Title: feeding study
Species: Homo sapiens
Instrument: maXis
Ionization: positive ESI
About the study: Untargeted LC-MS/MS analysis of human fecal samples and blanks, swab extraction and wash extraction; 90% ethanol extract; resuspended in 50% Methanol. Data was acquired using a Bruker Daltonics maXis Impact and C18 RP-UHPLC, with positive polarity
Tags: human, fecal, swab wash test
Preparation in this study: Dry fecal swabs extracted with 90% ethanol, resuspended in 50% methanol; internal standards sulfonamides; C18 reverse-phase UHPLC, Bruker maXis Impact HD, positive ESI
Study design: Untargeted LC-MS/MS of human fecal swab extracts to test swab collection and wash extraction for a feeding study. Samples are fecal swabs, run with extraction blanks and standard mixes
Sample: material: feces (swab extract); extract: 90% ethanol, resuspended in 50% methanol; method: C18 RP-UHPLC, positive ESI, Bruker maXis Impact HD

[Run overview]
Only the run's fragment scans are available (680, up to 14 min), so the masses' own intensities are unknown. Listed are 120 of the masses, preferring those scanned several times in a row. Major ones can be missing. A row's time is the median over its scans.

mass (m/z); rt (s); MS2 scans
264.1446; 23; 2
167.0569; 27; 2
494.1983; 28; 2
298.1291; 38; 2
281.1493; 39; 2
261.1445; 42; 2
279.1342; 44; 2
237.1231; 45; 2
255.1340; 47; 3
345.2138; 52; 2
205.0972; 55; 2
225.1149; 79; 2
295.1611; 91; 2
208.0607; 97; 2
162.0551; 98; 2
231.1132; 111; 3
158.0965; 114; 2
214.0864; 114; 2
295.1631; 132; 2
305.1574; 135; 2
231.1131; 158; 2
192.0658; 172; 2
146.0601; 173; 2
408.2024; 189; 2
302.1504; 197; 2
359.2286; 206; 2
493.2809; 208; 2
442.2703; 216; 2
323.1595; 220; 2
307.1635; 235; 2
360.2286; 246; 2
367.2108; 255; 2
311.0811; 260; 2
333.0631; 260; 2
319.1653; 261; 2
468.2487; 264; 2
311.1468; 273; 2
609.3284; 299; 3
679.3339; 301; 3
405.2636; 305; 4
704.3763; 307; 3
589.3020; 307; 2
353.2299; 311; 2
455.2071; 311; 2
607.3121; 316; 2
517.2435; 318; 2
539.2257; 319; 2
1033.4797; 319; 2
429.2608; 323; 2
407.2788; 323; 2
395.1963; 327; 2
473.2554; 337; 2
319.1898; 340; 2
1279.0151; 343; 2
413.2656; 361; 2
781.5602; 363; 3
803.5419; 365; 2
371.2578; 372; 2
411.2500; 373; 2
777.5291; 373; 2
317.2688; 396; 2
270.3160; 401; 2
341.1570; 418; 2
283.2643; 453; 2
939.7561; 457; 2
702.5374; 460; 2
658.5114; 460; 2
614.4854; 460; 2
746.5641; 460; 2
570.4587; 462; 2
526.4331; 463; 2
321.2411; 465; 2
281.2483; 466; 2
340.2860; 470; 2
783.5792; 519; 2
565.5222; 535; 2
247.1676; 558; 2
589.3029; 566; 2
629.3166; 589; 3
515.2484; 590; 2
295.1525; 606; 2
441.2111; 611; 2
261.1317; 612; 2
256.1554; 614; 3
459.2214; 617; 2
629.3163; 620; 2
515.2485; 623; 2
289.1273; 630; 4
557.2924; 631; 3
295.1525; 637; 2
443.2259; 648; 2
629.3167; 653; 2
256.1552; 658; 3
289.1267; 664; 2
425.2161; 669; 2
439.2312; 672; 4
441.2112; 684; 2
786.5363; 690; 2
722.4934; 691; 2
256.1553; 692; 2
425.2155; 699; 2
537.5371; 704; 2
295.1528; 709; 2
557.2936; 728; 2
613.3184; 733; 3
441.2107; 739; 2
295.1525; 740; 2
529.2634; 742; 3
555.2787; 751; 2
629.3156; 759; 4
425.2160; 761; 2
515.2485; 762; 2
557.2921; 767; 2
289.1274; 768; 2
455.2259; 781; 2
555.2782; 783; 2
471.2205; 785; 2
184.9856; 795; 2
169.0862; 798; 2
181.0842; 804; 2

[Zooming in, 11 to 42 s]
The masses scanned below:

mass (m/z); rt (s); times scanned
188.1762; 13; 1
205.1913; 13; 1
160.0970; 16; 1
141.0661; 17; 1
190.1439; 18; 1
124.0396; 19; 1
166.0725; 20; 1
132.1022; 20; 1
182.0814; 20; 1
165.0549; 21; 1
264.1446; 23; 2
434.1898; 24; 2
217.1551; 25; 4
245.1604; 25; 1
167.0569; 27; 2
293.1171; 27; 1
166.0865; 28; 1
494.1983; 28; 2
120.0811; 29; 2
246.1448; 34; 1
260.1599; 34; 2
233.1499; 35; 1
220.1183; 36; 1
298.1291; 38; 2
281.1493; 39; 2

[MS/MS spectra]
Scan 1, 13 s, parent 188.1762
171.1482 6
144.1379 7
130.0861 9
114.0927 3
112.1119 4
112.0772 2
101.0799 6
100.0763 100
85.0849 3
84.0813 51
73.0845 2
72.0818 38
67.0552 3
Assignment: Fragments: 100.0763 C5H10NO+, 84.0813 C5H10N+, 72.0818 C4H10N+. Tentative: N1-Acetylspermidine (C9H21N3O, [M+H]+), CC(=O)NCCCNCCCCN, or a close isomer.

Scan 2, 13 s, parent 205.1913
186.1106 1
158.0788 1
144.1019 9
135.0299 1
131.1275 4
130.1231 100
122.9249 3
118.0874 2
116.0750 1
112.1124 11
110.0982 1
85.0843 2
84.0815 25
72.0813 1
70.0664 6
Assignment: Fragments: 130.1231 C7H16NO+, 112.1124 C7H14N+, 84.0815 C5H10N+, 70.0664 C4H8N+. [M+H]+ of C10H24N2O2; best candidate, uncertain: 3-[4-(3-hydroxypropylamino)butylamino]propan-1-ol, OCCCNCCCCNCCCO.
Candidates for C10H24N2O2 [M+H]+, with the chance of each: 3-[4-(3-hydroxypropylamino)butylamino]propan-1-ol, OCCCNCCCCNCCCO: 0.67 | something else: 0.33

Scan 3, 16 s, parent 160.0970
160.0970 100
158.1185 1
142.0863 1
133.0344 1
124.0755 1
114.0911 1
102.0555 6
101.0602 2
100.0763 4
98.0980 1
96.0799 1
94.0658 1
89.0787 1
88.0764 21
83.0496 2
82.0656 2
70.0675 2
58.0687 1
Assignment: Fragments: 102.0555 C4H8NO2+, 100.0763 C5H10NO+, 88.0764 C4H10NO+. Likely formula C7H13NO3 ([M+H]+, ion C7H14NO3+).

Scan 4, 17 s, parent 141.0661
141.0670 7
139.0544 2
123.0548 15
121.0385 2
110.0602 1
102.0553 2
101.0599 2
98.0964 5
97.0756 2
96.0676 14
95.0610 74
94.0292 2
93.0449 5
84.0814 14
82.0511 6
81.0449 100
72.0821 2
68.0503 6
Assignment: Neutral losses: CH2O2 to 95.0610, C2H4O2 to 81.0449. Fragment formulas: 95.0610 C5H7N2+, 93.0449 C5H5N2+, 81.0449 C4H5N2+, 68.0503 C4H6N+. [M+H]+ of C6H8N2O2; best candidate, uncertain: imidazole propionate, O=C(O)CCc1c[nH]cn1.
Candidates for C6H8N2O2 [M+H]+, with the chance of each: imidazole propionate, O=C(O)CCc1c[nH]cn1: 0.70 | something else: 0.30

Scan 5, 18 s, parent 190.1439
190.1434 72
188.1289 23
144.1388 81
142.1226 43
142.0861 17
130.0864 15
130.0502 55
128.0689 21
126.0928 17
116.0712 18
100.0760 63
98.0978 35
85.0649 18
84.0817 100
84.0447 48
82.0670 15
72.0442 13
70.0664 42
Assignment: Neutral losses: CH2O2 to 144.1388. Fragment formulas: 144.1388 C8H18NO+, 142.1226 C8H16NO+, 100.0760 C5H10NO+, 84.0817 C5H10N+, 84.0447 C4H6NO+, 70.0664 C4H8N+. Likely formula C9H19NO3 ([M+H]+, ion C9H20NO3+).
Candidates for C9H19NO3 [M+H]+, with the chance of each: CC(C)CC(NC(C)CO)C(=O)O: 0.07 | 2-(2-hydroxypropylamino)-4-methylpentanoic acid, CC(C)CC(NCC(C)O)C(=O)O: 0.04 | something else: 0.89

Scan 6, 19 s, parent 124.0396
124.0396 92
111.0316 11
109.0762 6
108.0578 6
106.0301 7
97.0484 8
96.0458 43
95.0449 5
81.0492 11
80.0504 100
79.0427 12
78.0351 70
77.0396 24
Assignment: Neutral losses: CO to 96.0458, CO2 to 80.0504, CH2O2 to 78.0351. Assigned ions: 80.0504 C5H6N+, 78.0351 C5H4N+. [M+H]+ of C6H5NO2, probably nicotinic acid, O=C(O)c1cccnc1.
Candidates for C6H5NO2 [M+H]+, with the chance of each: nicotinic acid, O=C(O)c1cccnc1: 0.88 | something else: 0.12

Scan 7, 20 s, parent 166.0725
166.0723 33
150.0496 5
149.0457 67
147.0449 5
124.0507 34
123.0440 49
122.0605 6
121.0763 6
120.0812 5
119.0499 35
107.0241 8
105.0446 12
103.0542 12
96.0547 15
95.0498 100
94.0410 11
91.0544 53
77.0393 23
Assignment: Neutral losses: NH3 to 149.0457. Assigned product ions: 149.0457 C6H5N4O+, 124.0507 C5H6N3O+, 107.0241 C5H3N2O+, 94.0410 C4H4N3+. Likely formula C6H7N5O ([M+H]+, ion C6H8N5O+).

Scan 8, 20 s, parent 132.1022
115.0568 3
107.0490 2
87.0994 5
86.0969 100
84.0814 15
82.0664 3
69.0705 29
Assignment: Neutral losses: CH2O2 to 86.0969. Peaks explained: 86.0969 C5H12N+, 84.0814 C5H10N+, 69.0705 C5H9+. [M+H]+ of C6H13NO2; a weak lead is Leucine, CC(C)CC(N)C(=O)O or something close to it.

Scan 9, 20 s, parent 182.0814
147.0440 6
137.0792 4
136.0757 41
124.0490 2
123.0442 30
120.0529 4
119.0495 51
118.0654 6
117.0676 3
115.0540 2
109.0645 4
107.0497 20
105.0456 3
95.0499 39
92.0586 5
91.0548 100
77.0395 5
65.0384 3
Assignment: The precursor loses CH2O2 (formic acid (or H2O + CO)) to 136.0757. Marker ions: 136.0757 tyrosine immonium, 91.0548 benzyl/tropylium. C9H11NO3, seen as [M+H]+. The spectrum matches Tyrosine, NC(Cc1ccc(O)cc1)C(=O)O (MSI level 2).

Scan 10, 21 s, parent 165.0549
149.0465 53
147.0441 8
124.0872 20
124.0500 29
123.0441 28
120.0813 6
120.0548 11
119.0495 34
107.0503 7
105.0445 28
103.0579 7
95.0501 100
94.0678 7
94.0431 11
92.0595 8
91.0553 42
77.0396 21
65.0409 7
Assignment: Neutral losses: CH2O2 to 119.0495, C2H2O3 to 91.0553. Ion formula C9H9O3+; adduct and structure open. This scan alone may not settle the call.

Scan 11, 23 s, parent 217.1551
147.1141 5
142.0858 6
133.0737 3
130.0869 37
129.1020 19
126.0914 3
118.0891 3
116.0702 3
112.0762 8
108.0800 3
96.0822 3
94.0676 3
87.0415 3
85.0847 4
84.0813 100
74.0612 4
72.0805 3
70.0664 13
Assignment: Fragment formulas: 130.0869 C6H12NO2+, 129.1020 C6H13N2O+, 84.0813 C5H10N+. Likely formula C10H20N2O3 ([M+H]+, ion C10H21N2O3+).
Candidates for C10H20N2O3 [M+H]+, with the chance of each: Lys-C4:0, CCCC(=O)NC(CCCCN)C(=O)O: 0.12 | something else: 0.88

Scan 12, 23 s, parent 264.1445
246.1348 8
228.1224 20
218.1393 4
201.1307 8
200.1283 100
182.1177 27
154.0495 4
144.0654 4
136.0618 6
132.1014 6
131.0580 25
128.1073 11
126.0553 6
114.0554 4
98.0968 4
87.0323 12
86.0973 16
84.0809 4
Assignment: Fragments: 200.1283 C10H18NO3+, 182.1177 C10H16NO2+. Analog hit: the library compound | CC(C)(C)C(N)C(=O)OCC(=O)C(O)C(O)C(O)CO | [M+H]+ | delta -30.0106 | -CH2O. That gives C11H21NO6 ([M+H]+). The scaffold is a hypothesis.

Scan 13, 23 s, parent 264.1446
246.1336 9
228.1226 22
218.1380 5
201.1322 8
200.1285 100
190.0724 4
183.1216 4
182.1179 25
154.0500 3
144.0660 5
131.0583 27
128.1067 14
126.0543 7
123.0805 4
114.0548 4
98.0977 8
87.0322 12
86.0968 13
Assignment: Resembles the [M+H]+ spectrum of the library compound (CC(C)(C)C(N)C(=O)OCC(=O)C(O)C(O)C(O)CO, m/z 294.1547); the precursor differs by -CH2O. Ion C11H22NO6+, neutral C11H21NO6. The scaffold is a hypothesis.

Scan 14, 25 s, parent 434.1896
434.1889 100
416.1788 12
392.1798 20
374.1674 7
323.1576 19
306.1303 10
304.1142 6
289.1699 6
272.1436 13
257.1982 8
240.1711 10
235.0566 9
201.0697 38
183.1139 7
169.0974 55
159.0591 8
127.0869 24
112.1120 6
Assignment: Neutral losses: H2O to 416.1788, C2H2O to 392.1798, C2H4O2 to 374.1674. Fragments: 416.1788 C17H30N5O3S2+, 392.1798 C15H30N5O3S2+, 323.1576 C12H27N4O2S2+, 272.1436 C12H22N3O2S+, 169.0974 C8H13N2O2+, 127.0869 C6H11N2O+. Likely formula C17H31N5O4S2 ([M+H]+, ion C17H32N5O4S2+).

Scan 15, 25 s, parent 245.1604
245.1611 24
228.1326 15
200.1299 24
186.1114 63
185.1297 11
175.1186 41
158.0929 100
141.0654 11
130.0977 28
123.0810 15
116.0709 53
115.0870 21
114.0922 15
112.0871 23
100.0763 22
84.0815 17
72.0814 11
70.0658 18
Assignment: Fragments: 175.1186 C6H15N4O2+, 158.0929 C6H12N3O2+, 116.0709 C5H10NO2+. C10H20N4O3, [M+H]+: C4:0 N-Acyl Arginine or an isomer (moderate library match). NC(N)=NCCCC(NC(=O)CCC)C(=O)O

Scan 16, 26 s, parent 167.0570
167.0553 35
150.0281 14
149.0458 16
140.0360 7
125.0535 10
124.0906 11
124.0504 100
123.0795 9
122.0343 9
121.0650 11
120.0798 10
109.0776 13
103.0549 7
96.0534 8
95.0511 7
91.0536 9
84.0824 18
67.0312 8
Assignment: Peaks explained: 149.0458 C6H5N4O+, 124.0504 C5H6N3O+, 122.0343 C5H4N3O+. Likely formula C6H6N4O2 ([M+H]+, ion C6H7N4O2+).
Candidates for C6H6N4O2 [M+H]+, with the chance of each: 3-Methylxanthine, Cn1c(=O)[nH]c(=O)c2[nH]cnc21: 0.09 | 7-methylxanthine, Cn1cnc2nc(O)nc(O)c21: 0.08 | 7,8-dihydro-1H-pteridine-2,4-dione, O=c1[nH]c2c(c(=O)[nH]1)N=CCN2: 0.06 | O=c1[nH]c(=O)c2c([nH]1)=NCCN=2 (in silico): 0.04 | something else: 0.73

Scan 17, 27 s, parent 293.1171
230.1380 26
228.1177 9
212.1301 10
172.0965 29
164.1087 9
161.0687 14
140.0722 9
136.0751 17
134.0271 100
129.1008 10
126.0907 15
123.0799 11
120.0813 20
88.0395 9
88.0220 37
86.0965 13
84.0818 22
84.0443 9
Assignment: Assigned product ions: 230.1380 C11H20NO4+, 172.0965 C8H14NO3+, 134.0271 C4H8NO2S+, 88.0220 C3H6NS+. Likely formula C11H20N2O5S ([M+H]+, ion C11H21N2O5S+).

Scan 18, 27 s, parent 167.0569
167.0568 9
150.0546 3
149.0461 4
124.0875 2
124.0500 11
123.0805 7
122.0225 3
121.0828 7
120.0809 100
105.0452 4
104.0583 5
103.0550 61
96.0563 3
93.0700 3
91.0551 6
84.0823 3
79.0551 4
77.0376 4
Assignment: Neutral losses: HNCO to 124.0500. Ion formula C6H7N4O2+; adduct and structure open. Some main peaks are unassigned, so the spectrum may be mixed.

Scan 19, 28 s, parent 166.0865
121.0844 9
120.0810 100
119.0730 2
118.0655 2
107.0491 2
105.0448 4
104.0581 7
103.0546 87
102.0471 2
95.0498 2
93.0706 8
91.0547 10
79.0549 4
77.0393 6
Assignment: The precursor loses CH2O2 (formic acid (or H2O + CO)) to 120.0810, C2H5NO2 (glycine) to 91.0547. Characteristic ions: 120.0810 phenylalanine immonium, 91.0547 benzyl/tropylium. Putatively Phenylalanine (C9H11NO2, [M+H]+): NC(Cc1ccccc1)C(=O)O

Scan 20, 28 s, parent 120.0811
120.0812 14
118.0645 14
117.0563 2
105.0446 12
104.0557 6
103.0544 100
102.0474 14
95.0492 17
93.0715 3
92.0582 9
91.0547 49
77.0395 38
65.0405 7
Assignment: Fragment formulas: 103.0544 C8H7+, 91.0547 C7H7+, 77.0395 C6H5+. Ion formula C8H10N+; adduct and structure open.

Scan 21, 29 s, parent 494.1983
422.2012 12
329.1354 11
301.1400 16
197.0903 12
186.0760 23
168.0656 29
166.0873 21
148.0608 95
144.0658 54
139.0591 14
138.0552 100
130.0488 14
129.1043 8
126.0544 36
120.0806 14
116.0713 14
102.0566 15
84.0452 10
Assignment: Assigned product ions: 148.0608 C5H10NO4+, 138.0552 C7H8NO2+. [M+H]+ of C19H31N3O12; a weak lead is CC(=O)NC1C(O)OC(CO)C(O)C1OC(C)C(=O)NC(C)C(=O)NC(CCC(=O)O)C(=O)O or something close to it.

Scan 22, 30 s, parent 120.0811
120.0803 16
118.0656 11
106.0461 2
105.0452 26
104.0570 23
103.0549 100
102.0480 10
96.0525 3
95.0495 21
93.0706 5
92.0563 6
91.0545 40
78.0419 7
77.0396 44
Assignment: Ion formula C8H10N+; adduct and structure open.

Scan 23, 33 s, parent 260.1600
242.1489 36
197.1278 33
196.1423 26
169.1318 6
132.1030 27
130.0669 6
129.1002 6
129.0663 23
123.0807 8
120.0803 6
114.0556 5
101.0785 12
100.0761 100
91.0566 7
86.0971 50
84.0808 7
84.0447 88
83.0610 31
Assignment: Assigned ions: 100.0761 C5H10NO+, 84.0447 C4H6NO+. Likely formula C11H21N3O4 ([M+H]+, ion C11H22N3O4+).

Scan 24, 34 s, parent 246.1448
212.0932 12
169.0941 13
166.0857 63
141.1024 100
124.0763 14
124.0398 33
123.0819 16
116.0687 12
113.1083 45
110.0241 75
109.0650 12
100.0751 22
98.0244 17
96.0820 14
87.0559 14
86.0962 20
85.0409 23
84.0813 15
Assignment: Fragments: 166.0857 C9H12NO2+, 141.1024 C7H13N2O+, 113.1083 C6H13N2+, 110.0241 C5H4NO2+. [M+H]+ of C10H19N3O4; a weak lead is Asn-Leu, CC(C)CC(NC(=O)C(N)CC(N)=O)C(=O)O or something close to it.

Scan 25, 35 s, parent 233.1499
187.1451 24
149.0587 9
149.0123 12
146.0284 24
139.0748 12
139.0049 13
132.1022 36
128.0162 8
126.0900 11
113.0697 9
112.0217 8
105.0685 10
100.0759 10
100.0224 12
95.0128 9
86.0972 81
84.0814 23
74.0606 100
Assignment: Neutral losses: CH2O2 to 187.1451. Assigned ions: 187.1451 C9H19N2O2+, 132.1022 C6H14NO2+, 86.0972 C5H12N+, 74.0606 C3H8NO+. Likely formula C10H20N2O4 ([M+H]+, ion C10H21N2O4+). Class: Carboxylic acids and derivatives.

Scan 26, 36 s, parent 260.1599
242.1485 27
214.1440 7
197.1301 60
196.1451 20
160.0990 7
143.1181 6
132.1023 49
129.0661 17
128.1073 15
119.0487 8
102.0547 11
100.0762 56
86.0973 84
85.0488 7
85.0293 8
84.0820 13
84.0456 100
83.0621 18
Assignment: Neutral losses: H2O to 242.1485, CH2O2 + H2O to 196.1451. Assigned ions: 242.1485 C11H20N3O3+, 197.1301 C10H17N2O2+, 132.1023 C6H14NO2+, 100.0762 C5H10NO+, 86.0973 C5H12N+, 84.0456 C4H6NO+. [M+H]+ of C11H21N3O4; a weak lead is Gln-Leu, CC(C)CC(NC(=O)C(N)CCC(N)=O)C(=O)O or something close to it. Class: Carboxylic acids and derivatives.

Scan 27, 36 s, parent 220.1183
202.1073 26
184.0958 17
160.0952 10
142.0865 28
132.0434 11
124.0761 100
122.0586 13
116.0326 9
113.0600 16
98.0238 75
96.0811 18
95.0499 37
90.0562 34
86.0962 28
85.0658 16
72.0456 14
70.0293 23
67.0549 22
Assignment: Fragment formulas: 124.0761 C7H10NO+, 98.0238 C4H4NO2+. Level 3: C9H17NO5 | [M+H]+ | pantothenic acid or isomer | CC(C)(CO)C(O)C(=O)NCCC(=O)O

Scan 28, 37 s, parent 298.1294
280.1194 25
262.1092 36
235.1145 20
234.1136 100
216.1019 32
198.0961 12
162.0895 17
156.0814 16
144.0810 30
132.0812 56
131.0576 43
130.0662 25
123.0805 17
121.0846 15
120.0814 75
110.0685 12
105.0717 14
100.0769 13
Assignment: Assigned product ions: 262.1092 C14H16NO4+, 234.1136 C13H16NO3+, 216.1019 C13H14NO2+, 144.0810 C10H10N+, 132.0812 C9H10N+, 120.0814 C8H10N+. Likely formula C14H19NO6 ([M+H]+, ion C14H20NO6+).
Candidates for C14H19NO6 [M+H]+, with the chance of each: O=C(O)C(Cc1ccccc1)NCC(=O)C(O)C(O)CO: 0.11 | O=C(O)C(Cc1ccccc1)NCC1(O)OCC(O)C1O: 0.09 | O=CC(NC(Cc1ccccc1)C(=O)O)C(O)C(O)CO (in silico): 0.05 | something else: 0.75

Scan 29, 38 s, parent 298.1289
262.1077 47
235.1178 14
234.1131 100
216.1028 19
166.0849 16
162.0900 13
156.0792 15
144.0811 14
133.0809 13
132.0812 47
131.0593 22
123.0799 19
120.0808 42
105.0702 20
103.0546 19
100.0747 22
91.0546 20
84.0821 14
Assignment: Assigned ions: 262.1077 C14H16NO4+, 234.1131 C13H16NO3+, 132.0812 C9H10N+. Likely formula C14H19NO6 ([M+H]+, ion C14H20NO6+).
Candidates for C14H19NO6 [M+H]+, with the chance of each: O=C(O)C(Cc1ccccc1)NCC1(O)OCC(O)C1O: 0.28 | O=CC(NC(Cc1ccccc1)C(=O)O)C(O)C(O)CO (in silico): 0.05 | O=C(O)C(Cc1ccccc1)N=CC(O)C(O)C(O)CO (in silico): 0.03 | something else: 0.64

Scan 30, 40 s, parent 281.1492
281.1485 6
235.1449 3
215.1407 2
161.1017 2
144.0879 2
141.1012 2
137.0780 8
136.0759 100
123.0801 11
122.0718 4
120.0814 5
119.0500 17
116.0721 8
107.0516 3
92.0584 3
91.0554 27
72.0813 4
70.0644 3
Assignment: Peaks explained: 136.0759 C8H10NO+, 91.0554 C7H7+. C14H20N2O4, [M+H]+: Tyrosyl-Valine or an isomer (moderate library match). CC(C)C(NC(=O)C(N)Cc1ccc(O)cc1)C(=O)O

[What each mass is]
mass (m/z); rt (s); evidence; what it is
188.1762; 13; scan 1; tentatively N1-Acetylspermidine or an isomer, C9H21N3O [M+H]+
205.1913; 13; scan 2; tentatively 3-[4-(3-hydroxypropylamino)butylamino]propan-1-ol, C10H24N2O2 [M+H]+
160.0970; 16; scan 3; probably C7H13NO3 [M+H]+
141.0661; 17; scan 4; tentatively imidazole propionate, C6H8N2O2 [M+H]+
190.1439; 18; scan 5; probably C9H19NO3 [M+H]+
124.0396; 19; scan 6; likely nicotinic acid, C6H5NO2 [M+H]+
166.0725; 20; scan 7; probably C6H7N5O [M+H]+
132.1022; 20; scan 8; tentatively Leucine or an isomer, C6H13NO2 [M+H]+
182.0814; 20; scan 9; putatively Tyrosine, C9H11NO3 [M+H]+
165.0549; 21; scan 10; probably C9H9O3+
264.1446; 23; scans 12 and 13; probably C11H21NO6 [M+H]+
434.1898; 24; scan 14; probably C17H31N5O4S2 [M+H]+
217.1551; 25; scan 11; probably C10H20N2O3 [M+H]+
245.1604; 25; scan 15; tentatively C4:0 N-Acyl Arginine or an isomer, C10H20N4O3 [M+H]+
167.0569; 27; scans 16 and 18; probably C6H6N4O2 [M+H]+
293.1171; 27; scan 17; probably C11H20N2O5S [M+H]+
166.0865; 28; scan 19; putatively Phenylalanine, C9H11NO2 [M+H]+
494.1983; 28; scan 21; tentatively CC(=O)NC1C(O)OC(CO)C(O)C1OC(C)C(=O)NC(C)C(=O)NC(CCC(=O)O)C(=O)O or an isomer, C19H31N3O12 [M+H]+
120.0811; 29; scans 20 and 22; C8H10N+
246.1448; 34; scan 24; tentatively Asn-Leu or an isomer, C10H19N3O4 [M+H]+
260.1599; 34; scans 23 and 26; tentatively Gln-Leu or an isomer, C11H21N3O4 [M+H]+
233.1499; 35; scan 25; probably C10H20N2O4 [M+H]+
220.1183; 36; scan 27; tentatively pantothenic acid or an isomer, C9H17NO5 [M+H]+
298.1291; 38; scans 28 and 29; probably C14H19NO6 [M+H]+
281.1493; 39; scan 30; tentatively Tyrosyl-Valine or an isomer, C14H20N2O4 [M+H]+